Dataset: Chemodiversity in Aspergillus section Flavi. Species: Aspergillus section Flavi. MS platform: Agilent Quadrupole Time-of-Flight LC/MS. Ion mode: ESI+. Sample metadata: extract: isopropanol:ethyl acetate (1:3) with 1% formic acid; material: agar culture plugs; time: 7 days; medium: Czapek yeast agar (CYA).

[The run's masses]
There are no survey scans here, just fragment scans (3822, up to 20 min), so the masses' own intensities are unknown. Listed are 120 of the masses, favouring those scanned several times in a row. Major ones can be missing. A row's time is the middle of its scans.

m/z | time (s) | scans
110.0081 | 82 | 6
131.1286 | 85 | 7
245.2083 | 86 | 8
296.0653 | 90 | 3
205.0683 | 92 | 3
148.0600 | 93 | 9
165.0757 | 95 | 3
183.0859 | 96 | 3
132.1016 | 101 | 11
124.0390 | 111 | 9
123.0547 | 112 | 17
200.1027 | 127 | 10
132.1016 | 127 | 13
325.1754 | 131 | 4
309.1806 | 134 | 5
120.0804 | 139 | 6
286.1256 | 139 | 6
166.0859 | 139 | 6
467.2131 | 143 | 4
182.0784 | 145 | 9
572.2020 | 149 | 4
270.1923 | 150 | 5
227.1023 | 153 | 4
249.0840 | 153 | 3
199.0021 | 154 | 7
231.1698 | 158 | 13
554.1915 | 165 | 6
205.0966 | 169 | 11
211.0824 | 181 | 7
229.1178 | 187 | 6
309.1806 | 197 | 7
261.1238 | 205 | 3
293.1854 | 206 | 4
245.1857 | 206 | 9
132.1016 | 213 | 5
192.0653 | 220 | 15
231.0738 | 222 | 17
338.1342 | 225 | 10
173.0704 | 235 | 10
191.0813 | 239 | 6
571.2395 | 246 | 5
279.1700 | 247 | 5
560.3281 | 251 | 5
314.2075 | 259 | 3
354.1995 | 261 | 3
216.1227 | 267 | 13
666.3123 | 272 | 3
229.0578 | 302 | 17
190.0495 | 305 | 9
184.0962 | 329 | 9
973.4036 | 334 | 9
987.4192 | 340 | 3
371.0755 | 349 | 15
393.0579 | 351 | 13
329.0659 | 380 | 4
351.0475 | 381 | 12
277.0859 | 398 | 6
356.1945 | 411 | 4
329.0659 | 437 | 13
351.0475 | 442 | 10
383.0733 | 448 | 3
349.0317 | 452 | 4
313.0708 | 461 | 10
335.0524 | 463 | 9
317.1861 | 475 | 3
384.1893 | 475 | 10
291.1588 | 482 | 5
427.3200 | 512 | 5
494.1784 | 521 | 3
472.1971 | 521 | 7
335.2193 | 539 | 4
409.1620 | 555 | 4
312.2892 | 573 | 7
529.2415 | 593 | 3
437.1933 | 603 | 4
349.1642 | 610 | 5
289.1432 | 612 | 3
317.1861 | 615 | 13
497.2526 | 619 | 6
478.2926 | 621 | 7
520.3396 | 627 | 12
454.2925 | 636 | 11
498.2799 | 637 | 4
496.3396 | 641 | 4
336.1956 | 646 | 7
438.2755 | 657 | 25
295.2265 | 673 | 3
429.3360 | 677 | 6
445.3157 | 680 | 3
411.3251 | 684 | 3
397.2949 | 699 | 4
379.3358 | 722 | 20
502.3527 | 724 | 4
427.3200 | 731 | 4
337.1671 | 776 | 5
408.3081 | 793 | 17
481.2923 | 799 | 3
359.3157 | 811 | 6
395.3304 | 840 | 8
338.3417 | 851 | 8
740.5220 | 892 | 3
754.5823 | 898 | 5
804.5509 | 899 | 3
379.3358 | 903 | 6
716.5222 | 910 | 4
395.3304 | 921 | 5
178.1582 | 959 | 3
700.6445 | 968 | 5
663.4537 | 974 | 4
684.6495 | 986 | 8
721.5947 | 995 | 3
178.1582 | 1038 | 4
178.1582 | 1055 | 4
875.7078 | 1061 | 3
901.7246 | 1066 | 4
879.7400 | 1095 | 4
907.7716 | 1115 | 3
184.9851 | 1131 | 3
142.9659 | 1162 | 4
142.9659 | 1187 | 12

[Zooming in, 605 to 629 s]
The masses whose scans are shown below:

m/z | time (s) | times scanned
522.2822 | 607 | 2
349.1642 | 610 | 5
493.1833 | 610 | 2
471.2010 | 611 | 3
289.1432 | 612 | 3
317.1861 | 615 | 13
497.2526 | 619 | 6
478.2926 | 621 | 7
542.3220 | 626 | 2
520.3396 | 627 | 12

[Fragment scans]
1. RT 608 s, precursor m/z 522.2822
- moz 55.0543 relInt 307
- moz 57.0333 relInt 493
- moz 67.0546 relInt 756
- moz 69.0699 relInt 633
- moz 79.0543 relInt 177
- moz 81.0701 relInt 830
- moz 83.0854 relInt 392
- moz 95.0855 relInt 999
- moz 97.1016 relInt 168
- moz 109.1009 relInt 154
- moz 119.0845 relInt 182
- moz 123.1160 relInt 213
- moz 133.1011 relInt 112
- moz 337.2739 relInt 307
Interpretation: Composition C24H45NO9P+; not identified further. Confidence 0.99. Likely class: Glycerophospholipids.
Peak assignments: 337.2739: C21H37O3+ loss of C3H8NO6P; 133.1011: C10H13+; 123.1160: C9H15+; 119.0845: C9H11+; 109.1009: C8H13+; 97.1016: C7H13+; 95.0855: C7H11+; 83.0854: C6H11+; 81.0701: C6H9+; 79.0543: C6H7+; 69.0699: C5H9+; 67.0546: C5H7+; 57.0333: C3H5O+; 55.0543: C4H7+

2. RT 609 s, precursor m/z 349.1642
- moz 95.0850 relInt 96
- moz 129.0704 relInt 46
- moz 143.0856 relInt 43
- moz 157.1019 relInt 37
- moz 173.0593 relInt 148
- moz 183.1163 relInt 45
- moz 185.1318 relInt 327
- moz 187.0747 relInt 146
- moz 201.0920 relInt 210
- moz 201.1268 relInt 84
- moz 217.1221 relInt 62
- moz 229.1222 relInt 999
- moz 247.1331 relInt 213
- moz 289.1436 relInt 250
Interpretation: C19H25O6+; most likely C19H24O6 as [M+H]+. No structure assigned. Confidence 0.97.
Peak assignments: 289.1436: C17H21O4+ loss of C2H4O2; 247.1331: C15H19O3+ loss of C4H6O3; 229.1222: C15H17O2+ loss of C4H8O4; 217.1221: C14H17O2+ loss of C5H8O4; 201.1268: C14H17O+ loss of C5H8O5; 187.0747: C12H11O2+ loss of C7H14O4; 185.1318: C14H17+ loss of C5H8O6; 183.1163: C14H15+ loss of C5H10O6; 173.0593: C11H9O2+ loss of C8H16O4; 143.0856: C11H11+; 129.0704: C10H9+; 95.0850: C7H11+

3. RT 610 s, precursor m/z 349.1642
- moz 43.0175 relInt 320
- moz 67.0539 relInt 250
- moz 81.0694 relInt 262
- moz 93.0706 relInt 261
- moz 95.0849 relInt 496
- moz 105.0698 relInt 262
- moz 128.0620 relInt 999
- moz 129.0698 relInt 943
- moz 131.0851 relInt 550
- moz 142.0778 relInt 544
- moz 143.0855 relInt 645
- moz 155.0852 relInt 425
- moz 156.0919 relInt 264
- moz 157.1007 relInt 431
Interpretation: C19H25O6+; most likely C19H24O6 as [M+H]+. No structure assigned. Confidence 0.77.
Peak assignments: 157.1007: C12H13+ loss of C7H12O6; 155.0852: C12H11+ loss of C7H14O6; 143.0855: C11H11+; 142.0778: C11H10+•; 131.0851: C10H11+; 129.0698: C10H9+; 128.0620: C10H8+•; 105.0698: C8H9+; 95.0849: C7H11+; 93.0706: C7H9+; 81.0694: C6H9+; 67.0539: C5H7+; 43.0175: C2H3O+

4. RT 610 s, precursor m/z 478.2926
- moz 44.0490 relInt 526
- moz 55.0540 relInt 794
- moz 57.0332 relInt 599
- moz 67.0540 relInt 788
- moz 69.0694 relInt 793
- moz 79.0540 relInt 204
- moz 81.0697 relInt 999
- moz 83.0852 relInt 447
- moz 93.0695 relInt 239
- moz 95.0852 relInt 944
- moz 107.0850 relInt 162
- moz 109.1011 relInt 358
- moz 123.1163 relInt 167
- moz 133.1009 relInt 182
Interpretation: C23H45NO7P+; most likely C23H44NO7P as [M+H]+. No structure assigned. Confidence 0.89. Likely class: Glycerophospholipids.
Peak assignments: 133.1009: C10H13+; 123.1163: C9H15+; 109.1011: C8H13+; 107.0850: C8H11+; 95.0852: C7H11+; 93.0695: C7H9+; 83.0852: C6H11+; 81.0697: C6H9+; 79.0540: C6H7+; 69.0694: C5H9+; 67.0540: C5H7+; 57.0332: C3H5O+; 55.0540: C4H7+; 44.0490: C2H6N+

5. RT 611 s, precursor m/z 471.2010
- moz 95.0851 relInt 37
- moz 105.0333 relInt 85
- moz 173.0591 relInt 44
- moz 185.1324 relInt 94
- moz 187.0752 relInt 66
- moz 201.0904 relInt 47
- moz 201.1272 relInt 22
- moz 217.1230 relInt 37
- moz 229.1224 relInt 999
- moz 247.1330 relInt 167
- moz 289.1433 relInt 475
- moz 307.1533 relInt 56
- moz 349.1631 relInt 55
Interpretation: Composition C26H31O8+; not identified further. Confidence 1.00.
Peak assignments: 349.1631: C19H25O6+ loss of C7H6O2; 307.1533: C17H23O5+ loss of C9H8O3; 289.1433: C17H21O4+ loss of C9H10O4; 247.1330: C15H19O3+; 229.1224: C15H17O2+; 201.0904: C13H13O2+; 187.0752: C12H11O2+; 185.1324: C14H17+; 173.0591: C11H9O2+; 105.0333: C7H5O+

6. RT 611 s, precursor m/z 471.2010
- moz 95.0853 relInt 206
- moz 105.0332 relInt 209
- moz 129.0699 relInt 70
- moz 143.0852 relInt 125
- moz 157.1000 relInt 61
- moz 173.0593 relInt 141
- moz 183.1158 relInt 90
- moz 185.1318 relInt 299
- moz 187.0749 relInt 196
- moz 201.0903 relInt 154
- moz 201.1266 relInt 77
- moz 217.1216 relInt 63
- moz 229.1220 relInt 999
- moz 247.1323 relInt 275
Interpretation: C26H31O8+; most likely C26H30O8 as [M+H]+. No structure assigned. Confidence 0.96.
Peak assignments: 247.1323: C15H19O3+; 229.1220: C15H17O2+; 217.1216: C14H17O2+; 201.1266: C14H17O+; 201.0903: C13H13O2+; 187.0749: C12H11O2+; 185.1318: C14H17+; 183.1158: C14H15+; 173.0593: C11H9O2+; 157.1000: C12H13+; 143.0852: C11H11+; 129.0699: C10H9+; 105.0332: C7H5O+; 95.0853: C7H11+
Possible structures for C26H30O8 [M+H]+ (probability): Astellolide A, CC(=O)OCC1(C)CCCC2(COC(C)=O)C3=C(CC(OC(=O)c4ccccc4)C12)C(=O)OC3, p=13%; none of these, p=87%

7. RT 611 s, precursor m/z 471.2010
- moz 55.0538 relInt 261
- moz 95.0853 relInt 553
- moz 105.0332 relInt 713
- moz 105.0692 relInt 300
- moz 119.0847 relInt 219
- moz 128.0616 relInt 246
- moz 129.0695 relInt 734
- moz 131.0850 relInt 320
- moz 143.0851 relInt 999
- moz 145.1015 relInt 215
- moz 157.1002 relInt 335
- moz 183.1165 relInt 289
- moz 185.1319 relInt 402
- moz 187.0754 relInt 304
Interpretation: Composition C26H31O8+; not identified further. Confidence 0.99.
Peak assignments: 187.0754: C12H11O2+; 185.1319: C14H17+; 183.1165: C14H15+; 157.1002: C12H13+; 145.1015: C11H13+; 143.0851: C11H11+; 131.0850: C10H11+; 129.0695: C10H9+; 128.0616: C10H8+•; 119.0847: C9H11+; 105.0692: C8H9+; 105.0332: C7H5O+; 95.0853: C7H11+; 55.0538: C4H7+

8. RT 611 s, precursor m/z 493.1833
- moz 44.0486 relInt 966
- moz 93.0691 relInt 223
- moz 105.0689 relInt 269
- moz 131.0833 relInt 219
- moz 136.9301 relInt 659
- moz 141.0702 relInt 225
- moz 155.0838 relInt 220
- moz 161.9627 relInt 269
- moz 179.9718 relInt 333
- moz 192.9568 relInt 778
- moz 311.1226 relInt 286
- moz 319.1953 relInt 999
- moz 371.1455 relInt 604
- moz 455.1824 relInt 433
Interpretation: Appears at about the same time as scan 6, and the two masses fit one molecule, C26H30O8, as [M+H]+ there and [M+Na]+ here. So this ion is probably C26H30NaO8+.

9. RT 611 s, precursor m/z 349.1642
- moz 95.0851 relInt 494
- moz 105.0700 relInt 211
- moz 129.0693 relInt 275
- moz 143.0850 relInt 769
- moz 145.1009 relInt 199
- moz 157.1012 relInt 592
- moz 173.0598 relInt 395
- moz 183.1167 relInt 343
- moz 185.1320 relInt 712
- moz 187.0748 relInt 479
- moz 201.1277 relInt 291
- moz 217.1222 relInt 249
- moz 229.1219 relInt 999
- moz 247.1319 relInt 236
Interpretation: C19H25O6+; most likely C19H24O6 as [M+H]+. No structure assigned. Confidence 0.82.
Peak assignments: 247.1319: C15H19O3+ loss of C4H6O3; 229.1219: C15H17O2+ loss of C4H8O4; 217.1222: C14H17O2+ loss of C5H8O4; 201.1277: C14H17O+ loss of C5H8O5; 187.0748: C12H11O2+ loss of C7H14O4; 185.1320: C14H17+ loss of C5H8O6; 183.1167: C14H15+ loss of C5H10O6; 173.0598: C11H9O2+ loss of C8H16O4; 157.1012: C12H13+ loss of C7H12O6; 145.1009: C11H13+; 143.0850: C11H11+; 129.0693: C10H9+; 105.0700: C8H9+; 95.0851: C7H11+

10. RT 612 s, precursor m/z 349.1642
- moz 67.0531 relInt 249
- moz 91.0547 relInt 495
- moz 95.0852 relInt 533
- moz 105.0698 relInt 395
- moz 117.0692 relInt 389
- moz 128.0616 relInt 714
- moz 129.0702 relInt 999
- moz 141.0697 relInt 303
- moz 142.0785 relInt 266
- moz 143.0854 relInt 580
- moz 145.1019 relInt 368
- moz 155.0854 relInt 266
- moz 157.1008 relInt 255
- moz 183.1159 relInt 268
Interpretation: C19H25O6+; most likely C19H24O6 as [M+H]+. No structure assigned. Confidence 0.77.
Peak assignments: 183.1159: C14H15+ loss of C5H10O6; 157.1008: C12H13+ loss of C7H12O6; 155.0854: C12H11+ loss of C7H14O6; 145.1019: C11H13+; 143.0854: C11H11+; 141.0697: C11H9+; 129.0702: C10H9+; 128.0616: C10H8+•; 117.0692: C9H9+; 105.0698: C8H9+; 95.0852: C7H11+; 91.0547: C7H7+

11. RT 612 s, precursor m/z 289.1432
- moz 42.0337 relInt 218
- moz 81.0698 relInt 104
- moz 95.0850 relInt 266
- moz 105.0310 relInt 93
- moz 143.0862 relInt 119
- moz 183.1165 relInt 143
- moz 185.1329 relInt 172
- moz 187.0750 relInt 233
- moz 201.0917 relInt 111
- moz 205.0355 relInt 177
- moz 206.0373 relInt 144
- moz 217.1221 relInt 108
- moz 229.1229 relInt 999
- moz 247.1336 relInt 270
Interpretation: C17H21O4+; most likely C17H20O4 as [M+H]+. No structure assigned. Confidence 0.81.
Peak assignments: 247.1336: C15H19O3+ loss of C2H2O; 229.1229: C15H17O2+ loss of C2H4O2; 217.1221: C14H17O2+ loss of C3H4O2; 201.0917: C13H13O2+ loss of C4H8O2; 187.0750: C12H11O2+ loss of C5H10O2; 185.1329: C14H17+ loss of C3H4O4; 183.1165: C14H15+ loss of C3H6O4; 143.0862: C11H11+ loss of C6H10O4; 95.0850: C7H11+ loss of C10H10O4; 81.0698: C6H9+
Possible structures for C17H20O4 [M+H]+ (probability): C=C1C(=O)OC2C1CCC(=C)C1CC(OC(C)=O)C(=C)C12, p=11%; C=C1C(OC(C)=O)CCC2(C)C=C3OC(=O)C(C)=C3CC12, p=6%; Chloranthalactone C, CC(=O)OCC1C2CC2C2(C)C=C3OC(=O)C(C)=C3CC12, p=5%; none of these, p=78%

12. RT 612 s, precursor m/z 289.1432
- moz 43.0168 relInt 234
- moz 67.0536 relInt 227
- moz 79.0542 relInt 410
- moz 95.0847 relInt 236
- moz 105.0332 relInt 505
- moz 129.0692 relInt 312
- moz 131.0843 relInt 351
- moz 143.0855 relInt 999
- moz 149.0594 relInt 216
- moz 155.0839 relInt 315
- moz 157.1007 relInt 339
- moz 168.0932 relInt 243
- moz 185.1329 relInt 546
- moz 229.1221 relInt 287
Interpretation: C17H21O4+; most likely C17H20O4 as [M+H]+. No structure assigned. Confidence 0.82.
Peak assignments: 229.1221: C15H17O2+ loss of C2H4O2; 185.1329: C14H17+ loss of C3H4O4; 168.0932: C13H12+•; 157.1007: C12H13+ loss of C5H8O4; 149.0594: C9H9O2+ loss of C8H12O2; 143.0855: C11H11+ loss of C6H10O4; 131.0843: C10H11+ loss of C7H10O4; 129.0692: C10H9+ loss of C7H12O4; 105.0332: C7H5O+ loss of C10H16O3; 95.0847: C7H11+ loss of C10H10O4; 79.0542: C6H7+; 67.0536: C5H7+; 43.0168: C2H3O+

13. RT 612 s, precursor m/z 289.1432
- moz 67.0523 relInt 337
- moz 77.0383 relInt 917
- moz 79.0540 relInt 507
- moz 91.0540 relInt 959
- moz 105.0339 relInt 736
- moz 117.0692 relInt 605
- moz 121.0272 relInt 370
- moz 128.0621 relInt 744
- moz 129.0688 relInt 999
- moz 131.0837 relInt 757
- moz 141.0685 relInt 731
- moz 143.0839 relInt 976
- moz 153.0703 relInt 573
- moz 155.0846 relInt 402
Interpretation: C17H21O4+; most likely C17H20O4 as [M+H]+. No structure assigned. Confidence 0.80.
Peak assignments: 155.0846: C12H11+ loss of C5H10O4; 153.0703: C12H9+ loss of C5H12O4; 129.0688: C10H9+ loss of C7H12O4; 128.0621: C10H8+•; 117.0692: C9H9+ loss of C8H12O4; 105.0339: C7H5O+ loss of C10H16O3; 91.0540: C7H7+ loss of C10H14O4; 79.0540: C6H7+; 77.0383: C6H5+

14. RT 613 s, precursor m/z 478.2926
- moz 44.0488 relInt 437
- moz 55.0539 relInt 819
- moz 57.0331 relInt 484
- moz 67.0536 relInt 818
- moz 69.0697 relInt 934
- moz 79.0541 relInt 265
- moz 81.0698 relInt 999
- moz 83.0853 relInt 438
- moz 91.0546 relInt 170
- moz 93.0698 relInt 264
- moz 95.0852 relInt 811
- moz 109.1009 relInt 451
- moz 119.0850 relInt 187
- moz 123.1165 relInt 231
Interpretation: C23H45NO7P+; most likely C23H44NO7P as [M+H]+. No structure assigned. Confidence 0.89. Likely class: Glycerophospholipids.
Peak assignments: 123.1165: C9H15+; 119.0850: C9H11+; 109.1009: C8H13+; 95.0852: C7H11+; 93.0698: C7H9+; 91.0546: C7H7+; 83.0853: C6H11+; 81.0698: C6H9+; 79.0541: C6H7+; 69.0697: C5H9+; 67.0536: C5H7+; 57.0331: C3H5O+; 55.0539: C4H7+; 44.0488: C2H6N+

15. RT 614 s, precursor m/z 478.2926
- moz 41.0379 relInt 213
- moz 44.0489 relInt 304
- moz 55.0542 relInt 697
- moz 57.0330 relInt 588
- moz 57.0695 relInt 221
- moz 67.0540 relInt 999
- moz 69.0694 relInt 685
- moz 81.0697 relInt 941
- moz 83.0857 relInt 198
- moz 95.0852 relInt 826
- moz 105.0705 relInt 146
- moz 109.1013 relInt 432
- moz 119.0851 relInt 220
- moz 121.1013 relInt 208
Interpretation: C23H45NO7P+; most likely C23H44NO7P as [M+H]+. No structure assigned. Confidence 0.89. Likely class: Glycerophospholipids.
Peak assignments: 121.1013: C9H13+; 119.0851: C9H11+; 109.1013: C8H13+; 105.0705: C8H9+; 95.0852: C7H11+; 83.0857: C6H11+; 81.0697: C6H9+; 69.0694: C5H9+; 67.0540: C5H7+; 57.0695: C4H9+; 57.0330: C3H5O+; 55.0542: C4H7+; 44.0489: C2H6N+; 41.0379: C3H5+

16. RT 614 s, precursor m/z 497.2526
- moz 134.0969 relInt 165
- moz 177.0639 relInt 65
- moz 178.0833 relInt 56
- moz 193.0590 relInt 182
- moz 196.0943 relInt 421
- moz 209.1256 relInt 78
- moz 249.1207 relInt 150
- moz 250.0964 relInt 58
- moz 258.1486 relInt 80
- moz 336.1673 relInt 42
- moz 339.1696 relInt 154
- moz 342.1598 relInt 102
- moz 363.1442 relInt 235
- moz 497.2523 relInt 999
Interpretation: Tentatively Aspergillamide B, CC(=O)NC(CC(C)C)C(=O)N(C)C(Cc1ccccc1)C(=O)NC=Cc1c[nH]c2ccccc12 or a related isomer (C28H34N4O3, [M+Na]+). Confidence 0.64.
Peak assignments: 497.2523: precursor; 342.1598: C22H20N3O+ loss of C6H14NNaO2; 336.1673: C18H23N3NaO2+ loss of C10H11NO; 258.1486: C16H20NO2+; 250.0964: C15H12N3O+; 249.1207: C11H18N2NaO3+; 209.1256: C9H18N2NaO2+; 196.0943: C8H15NNaO3+; 193.0590: C7H10N2NaO3+; 178.0833: C8H13NNaO2+; 177.0639: C7H10N2NaO2+; 134.0969: C9H12N+

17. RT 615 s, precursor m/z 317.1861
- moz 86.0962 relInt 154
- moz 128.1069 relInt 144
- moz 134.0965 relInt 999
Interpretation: Best ion formula, uncertain: C18H25N2O3+. Confidence 0.89. Likely class: Carboxylic acids and derivatives.
Peak assignments: 134.0965: C9H12N+ loss of C9H13NO3; 128.1069: C7H14NO+ loss of C11H11NO2; 86.0962: C5H12N+
Possible structures for C18H26N2O4 [M+H-H2O]+ (probability): Simplicilliumtide H, CCC(C)C(NC(C)=O)C(=O)N(C)C(Cc1ccccc1)C(=O)O, p=34%; CC(=O)NC(CC(C)C)C(=O)N(C)C(Cc1ccccc1)C(=O)O (in silico), p=6%; none of these, p=60%

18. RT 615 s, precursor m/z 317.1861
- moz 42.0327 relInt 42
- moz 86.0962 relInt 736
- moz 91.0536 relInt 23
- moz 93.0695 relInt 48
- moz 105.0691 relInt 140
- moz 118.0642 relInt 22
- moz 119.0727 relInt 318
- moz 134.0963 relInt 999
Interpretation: Best ion formula, uncertain: C18H25N2O3+. This scan alone may not settle the call. Confidence 0.87.
Peak assignments: 134.0963: C9H12N+ loss of C9H13NO3; 119.0727: C8H9N+•; 105.0691: C8H9+; 93.0695: C7H9+; 86.0962: C5H12N+
Possible structures for C18H26N2O4 [M+H-H2O]+ (probability): Simplicilliumtide H, CCC(C)C(NC(C)=O)C(=O)N(C)C(Cc1ccccc1)C(=O)O, p=28%; CC(=O)NC(CC(C)C)C(=O)N(C)C(Cc1ccccc1)C(=O)O (in silico), p=4%; none of these, p=68%

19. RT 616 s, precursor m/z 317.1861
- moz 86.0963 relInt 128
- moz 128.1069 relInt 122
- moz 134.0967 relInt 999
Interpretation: Best ion formula, uncertain: C18H25N2O3+. Confidence 0.89. Likely class: Carboxylic acids and derivatives.
Peak assignments: 134.0967: C9H12N+ loss of C9H13NO3; 128.1069: C7H14NO+ loss of C11H11NO2; 86.0963: C5H12N+
Possible structures for C18H26N2O4 [M+H-H2O]+ (probability): Simplicilliumtide H, CCC(C)C(NC(C)=O)C(=O)N(C)C(Cc1ccccc1)C(=O)O, p=34%; CC(=O)NC(CC(C)C)C(=O)N(C)C(Cc1ccccc1)C(=O)O (in silico), p=6%; none of these, p=60%

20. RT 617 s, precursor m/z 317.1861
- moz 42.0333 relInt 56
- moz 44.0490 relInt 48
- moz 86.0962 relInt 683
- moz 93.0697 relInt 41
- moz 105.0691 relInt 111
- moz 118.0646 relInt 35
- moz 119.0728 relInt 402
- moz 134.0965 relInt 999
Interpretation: Best ion formula, uncertain: C18H25N2O3+. This scan alone may not settle the call. Confidence 0.87.
Peak assignments: 134.0965: C9H12N+ loss of C9H13NO3; 119.0728: C8H9N+•; 105.0691: C8H9+; 93.0697: C7H9+; 86.0962: C5H12N+; 44.0490: C2H6N+; 42.0333: C2H4N+
Possible structures for C18H26N2O4 [M+H-H2O]+ (probability): Simplicilliumtide H, CCC(C)C(NC(C)=O)C(=O)N(C)C(Cc1ccccc1)C(=O)O, p=28%; CC(=O)NC(CC(C)C)C(=O)N(C)C(Cc1ccccc1)C(=O)O (in silico), p=4%; none of these, p=68%

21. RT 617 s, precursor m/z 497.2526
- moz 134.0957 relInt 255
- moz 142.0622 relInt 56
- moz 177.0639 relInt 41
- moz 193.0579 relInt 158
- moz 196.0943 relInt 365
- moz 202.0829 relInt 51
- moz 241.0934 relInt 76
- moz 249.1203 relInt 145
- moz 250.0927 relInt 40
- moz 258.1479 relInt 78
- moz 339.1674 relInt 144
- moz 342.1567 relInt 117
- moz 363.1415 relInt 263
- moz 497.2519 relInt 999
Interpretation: Tentatively Aspergillamide B, CC(=O)NC(CC(C)C)C(=O)N(C)C(Cc1ccccc1)C(=O)NC=Cc1c[nH]c2ccccc12 or a related isomer (C28H34N4O3, [M+Na]+). Confidence 0.64.
Peak assignments: 497.2519: precursor; 363.1415: C18H20N4NaO3+ loss of C10H14; 342.1567: C20H21N3NaO+ loss of C8H13NO2; 339.1674: C18H24N2NaO3+ loss of C10H10N2; 258.1479: C16H20NO2+; 249.1203: C11H18N2NaO3+; 241.0934: C12H14N2NaO2+; 202.0829: C10H13NNaO2+; 196.0943: C8H15NNaO3+; 193.0579: C7H10N2NaO3+; 177.0639: C7H10N2NaO2+; 142.0622: C8H9NNa+; 134.0957: C9H12N+

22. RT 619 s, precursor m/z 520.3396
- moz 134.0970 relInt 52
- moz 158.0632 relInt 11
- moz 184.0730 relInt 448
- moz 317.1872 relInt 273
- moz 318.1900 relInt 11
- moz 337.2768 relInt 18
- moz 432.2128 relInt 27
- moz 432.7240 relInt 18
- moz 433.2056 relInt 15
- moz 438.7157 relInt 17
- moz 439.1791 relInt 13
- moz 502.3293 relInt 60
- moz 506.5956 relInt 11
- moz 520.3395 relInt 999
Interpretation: A weak lead: LPC 18:2, C26H50NO7P, [M+H]+. Confidence 0.65.
Peak assignments: 520.3395: precursor; 502.3293: C26H49NO6P+ loss of H2O; 317.1872: C16H30O4P+; 184.0730: C5H15NO4P+; 134.0970: C9H12N+

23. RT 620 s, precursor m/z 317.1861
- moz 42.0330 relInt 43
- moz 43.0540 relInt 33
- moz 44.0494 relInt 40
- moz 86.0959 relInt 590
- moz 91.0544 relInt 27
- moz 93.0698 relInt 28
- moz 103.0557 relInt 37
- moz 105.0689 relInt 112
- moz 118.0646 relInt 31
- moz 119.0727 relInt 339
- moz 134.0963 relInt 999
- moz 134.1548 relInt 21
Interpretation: Best ion formula, uncertain: C18H25N2O3+. This scan alone may not settle the call. Confidence 0.87.
Peak assignments: 134.0963: C9H12N+ loss of C9H13NO3; 119.0727: C8H9N+•; 105.0689: C8H9+; 86.0959: C5H12N+; 42.0330: C2H4N+
Possible structures for C18H26N2O4 [M+H-H2O]+ (probability): Simplicilliumtide H, CCC(C)C(NC(C)=O)C(=O)N(C)C(Cc1ccccc1)C(=O)O, p=28%; CC(=O)NC(CC(C)C)C(=O)N(C)C(Cc1ccccc1)C(=O)O (in silico), p=4%; none of these, p=68%

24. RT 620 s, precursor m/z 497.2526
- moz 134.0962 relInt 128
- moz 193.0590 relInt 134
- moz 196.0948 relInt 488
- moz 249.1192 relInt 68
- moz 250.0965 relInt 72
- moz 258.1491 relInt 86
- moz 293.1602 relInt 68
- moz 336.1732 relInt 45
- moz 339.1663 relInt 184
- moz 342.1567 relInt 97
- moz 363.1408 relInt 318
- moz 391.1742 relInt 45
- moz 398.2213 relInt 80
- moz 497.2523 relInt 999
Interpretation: Tentatively Aspergillamide B, CC(=O)NC(CC(C)C)C(=O)N(C)C(Cc1ccccc1)C(=O)NC=Cc1c[nH]c2ccccc12 or a related isomer (C28H34N4O3, [M+Na]+). Confidence 0.62.
Peak assignments: 497.2523: precursor; 363.1408: C18H20N4NaO3+ loss of C10H14; 342.1567: C20H21N3NaO+ loss of C8H13NO2; 339.1663: C18H24N2NaO3+ loss of C10H10N2; 293.1602: C14H21N4O3+; 258.1491: C16H20NO2+; 250.0965: C15H12N3O+; 249.1192: C11H18N2NaO3+; 196.0948: C8H15NNaO3+; 193.0590: C7H10N2NaO3+; 134.0962: C9H12N+

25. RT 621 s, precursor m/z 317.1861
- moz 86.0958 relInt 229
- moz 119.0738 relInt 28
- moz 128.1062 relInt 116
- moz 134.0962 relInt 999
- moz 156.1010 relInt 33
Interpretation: Best ion formula, uncertain: C18H25N2O3+. Confidence 0.89. Likely class: Carboxylic acids and derivatives.
Peak assignments: 134.0962: C9H12N+ loss of C9H13NO3; 128.1062: C7H14NO+ loss of C11H11NO2; 86.0958: C5H12N+
Possible structures for C18H26N2O4 [M+H-H2O]+ (probability): Simplicilliumtide H, CCC(C)C(NC(C)=O)C(=O)N(C)C(Cc1ccccc1)C(=O)O, p=34%; CC(=O)NC(CC(C)C)C(=O)N(C)C(Cc1ccccc1)C(=O)O (in silico), p=6%; none of these, p=60%

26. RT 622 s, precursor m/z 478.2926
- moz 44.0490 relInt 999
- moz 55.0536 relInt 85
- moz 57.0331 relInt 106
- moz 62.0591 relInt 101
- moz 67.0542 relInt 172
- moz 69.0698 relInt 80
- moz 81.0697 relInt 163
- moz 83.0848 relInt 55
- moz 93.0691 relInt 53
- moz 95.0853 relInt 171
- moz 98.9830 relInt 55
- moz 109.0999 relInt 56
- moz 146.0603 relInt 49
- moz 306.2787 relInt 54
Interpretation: C23H45NO7P+; most likely C23H44NO7P as [M+H]+. No structure assigned. Confidence 0.97. Likely class: Glycerophospholipids.
Peak assignments: 306.2787: C20H36NO+ loss of C3H9O6P; 146.0603: C9H8NO+; 98.9830: H4O4P+; 95.0853: C7H11+; 93.0691: C7H9+; 83.0848: C6H11+; 81.0697: C6H9+; 69.0698: C5H9+; 67.0542: C5H7+; 62.0591: C2H8NO+; 57.0331: C3H5O+; 55.0536: C4H7+; 44.0490: C2H6N+

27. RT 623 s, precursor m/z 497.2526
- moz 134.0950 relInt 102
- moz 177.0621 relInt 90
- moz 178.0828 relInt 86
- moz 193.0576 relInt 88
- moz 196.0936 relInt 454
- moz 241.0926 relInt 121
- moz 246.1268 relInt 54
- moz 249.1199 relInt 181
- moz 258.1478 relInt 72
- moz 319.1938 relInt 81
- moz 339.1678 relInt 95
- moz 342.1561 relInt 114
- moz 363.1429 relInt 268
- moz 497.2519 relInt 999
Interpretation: Tentatively Aspergillamide B, CC(=O)NC(CC(C)C)C(=O)N(C)C(Cc1ccccc1)C(=O)NC=Cc1c[nH]c2ccccc12 or a related isomer (C28H34N4O3, [M+Na]+). Confidence 0.61.
Peak assignments: 497.2519: precursor; 342.1561: C20H21N3NaO+ loss of C8H13NO2; 339.1678: C18H24N2NaO3+ loss of C10H10N2; 319.1938: C22H25NO+•; 258.1478: C16H20NO2+; 249.1199: C11H18N2NaO3+; 246.1268: C18H16N+; 196.0936: C8H15NNaO3+; 193.0576: C7H10N2NaO3+; 178.0828: C8H13NNaO2+

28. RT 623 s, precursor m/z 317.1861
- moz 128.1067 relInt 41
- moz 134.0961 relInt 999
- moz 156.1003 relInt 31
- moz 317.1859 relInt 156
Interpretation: Best ion formula, uncertain: C18H25N2O3+. Confidence 0.89. Likely class: Carboxylic acids and derivatives.
Peak assignments: 317.1859: precursor; 134.0961: C9H12N+ loss of C9H13NO3; 128.1067: C7H14NO+ loss of C11H11NO2
Possible structures for C18H26N2O4 [M+H-H2O]+ (probability): Simplicilliumtide H, CCC(C)C(NC(C)=O)C(=O)N(C)C(Cc1ccccc1)C(=O)O, p=34%; CC(=O)NC(CC(C)C)C(=O)N(C)C(Cc1ccccc1)C(=O)O (in silico), p=6%; none of these, p=60%

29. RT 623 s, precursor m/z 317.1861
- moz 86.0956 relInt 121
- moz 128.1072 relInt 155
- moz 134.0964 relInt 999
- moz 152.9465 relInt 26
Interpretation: Best ion formula, uncertain: C18H25N2O3+. Confidence 0.89. Likely class: Carboxylic acids and derivatives.
Peak assignments: 134.0964: C9H12N+ loss of C9H13NO3; 128.1072: C7H14NO+ loss of C11H11NO2; 86.0956: C5H12N+
Possible structures for C18H26N2O4 [M+H-H2O]+ (probability): Simplicilliumtide H, CCC(C)C(NC(C)=O)C(=O)N(C)C(Cc1ccccc1)C(=O)O, p=34%; CC(=O)NC(CC(C)C)C(=O)N(C)C(Cc1ccccc1)C(=O)O (in silico), p=6%; none of these, p=60%

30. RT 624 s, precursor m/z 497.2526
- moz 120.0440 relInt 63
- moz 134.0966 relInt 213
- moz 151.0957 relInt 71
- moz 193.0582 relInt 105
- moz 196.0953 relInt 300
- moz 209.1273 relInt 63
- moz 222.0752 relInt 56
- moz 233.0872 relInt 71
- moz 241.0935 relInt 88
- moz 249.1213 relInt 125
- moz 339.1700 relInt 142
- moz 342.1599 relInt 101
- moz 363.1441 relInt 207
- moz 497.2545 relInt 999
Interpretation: Tentatively Aspergillamide B, CC(=O)NC(CC(C)C)C(=O)N(C)C(Cc1ccccc1)C(=O)NC=Cc1c[nH]c2ccccc12 or a related isomer (C28H34N4O3, [M+Na]+). Confidence 0.60.
Peak assignments: 497.2545: precursor; 363.1441: C20H19N4O3+ loss of C8H15Na; 342.1599: C22H20N3O+ loss of C6H14NNaO2; 249.1213: C11H18N2NaO3+; 241.0935: C12H14N2NaO2+; 209.1273: C11H17N2O2+; 196.0953: C8H12N4O2+•; 193.0582: C7H10N2NaO3+; 151.0957: C5H12N4Na+; 134.0966: C9H12N+; 120.0440: C7H6NO+

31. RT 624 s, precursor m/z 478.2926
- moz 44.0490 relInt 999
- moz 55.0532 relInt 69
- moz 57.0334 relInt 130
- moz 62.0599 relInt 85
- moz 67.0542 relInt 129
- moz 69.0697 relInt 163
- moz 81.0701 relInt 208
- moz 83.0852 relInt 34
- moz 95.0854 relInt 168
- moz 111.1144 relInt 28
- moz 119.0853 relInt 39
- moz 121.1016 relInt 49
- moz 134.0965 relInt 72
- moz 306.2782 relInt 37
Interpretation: C23H45NO7P+; most likely C23H44NO7P as [M+H]+. No structure assigned. Confidence 0.97. Likely class: Glycerophospholipids.
Peak assignments: 134.0965: C9H12N+; 121.1016: C9H13+; 95.0854: C7H11+; 81.0701: C6H9+; 69.0697: C5H9+; 67.0542: C5H7+; 62.0599: C2H8NO+; 57.0334: C3H5O+; 55.0532: C4H7+; 44.0490: C2H6N+

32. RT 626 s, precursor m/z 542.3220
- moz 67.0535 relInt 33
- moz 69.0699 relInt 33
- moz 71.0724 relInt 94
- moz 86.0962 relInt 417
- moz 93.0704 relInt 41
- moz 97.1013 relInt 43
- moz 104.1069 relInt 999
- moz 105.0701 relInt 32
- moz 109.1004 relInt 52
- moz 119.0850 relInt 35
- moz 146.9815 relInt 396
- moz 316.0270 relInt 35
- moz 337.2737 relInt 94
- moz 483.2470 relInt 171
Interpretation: Elutes with scan 22, and together they fit one molecule, C26H50NO7P, as [M+H]+ there and [M+Na]+ here. That would make the ion C26H50NNaO7P+.
Peak assignments: 483.2470: C23H41NaO7P+ loss of C3H9N; 337.2737: C21H37O3+; 146.9815: C2H5NaO4P+; 109.1004: C8H13+; 104.1069: C5H14NO+; 97.1013: C7H13+; 93.0704: C7H9+; 86.0962: C5H12N+

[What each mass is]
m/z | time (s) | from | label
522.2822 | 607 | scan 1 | C24H45NO9P+
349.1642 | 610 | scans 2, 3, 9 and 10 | probably C19H24O6 [M+H]+
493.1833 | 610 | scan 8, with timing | probably [M+Na]+ of the molecule that gives 471.2010 (C26H30O8)
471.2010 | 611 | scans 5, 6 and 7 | probably C26H30O8 [M+H]+
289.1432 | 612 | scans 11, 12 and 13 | probably C17H20O4 [M+H]+
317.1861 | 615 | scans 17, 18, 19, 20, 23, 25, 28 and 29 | tentatively C18H25N2O3+
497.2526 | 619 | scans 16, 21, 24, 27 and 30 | tentatively Aspergillamide B or an isomer, C28H34N4O3 [M+Na]+
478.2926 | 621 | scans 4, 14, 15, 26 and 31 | probably C23H44NO7P [M+H]+
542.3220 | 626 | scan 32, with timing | probably [M+Na]+ of the molecule that gives 520.3396 (tentatively LPC 18:2)
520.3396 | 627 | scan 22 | tentatively LPC 18:2, C26H50NO7P [M+H]+

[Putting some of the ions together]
- At 611 s, 2 masses probably come from one molecule, C26H30O8: 471.2010 [M+H]+ and 493.1833 [M+Na]+.
- At 627 s, 2 masses probably come from one molecule, tentatively LPC 18:2 (C26H50NO7P): 520.3396 [M+H]+ and 542.3220 [M+Na]+.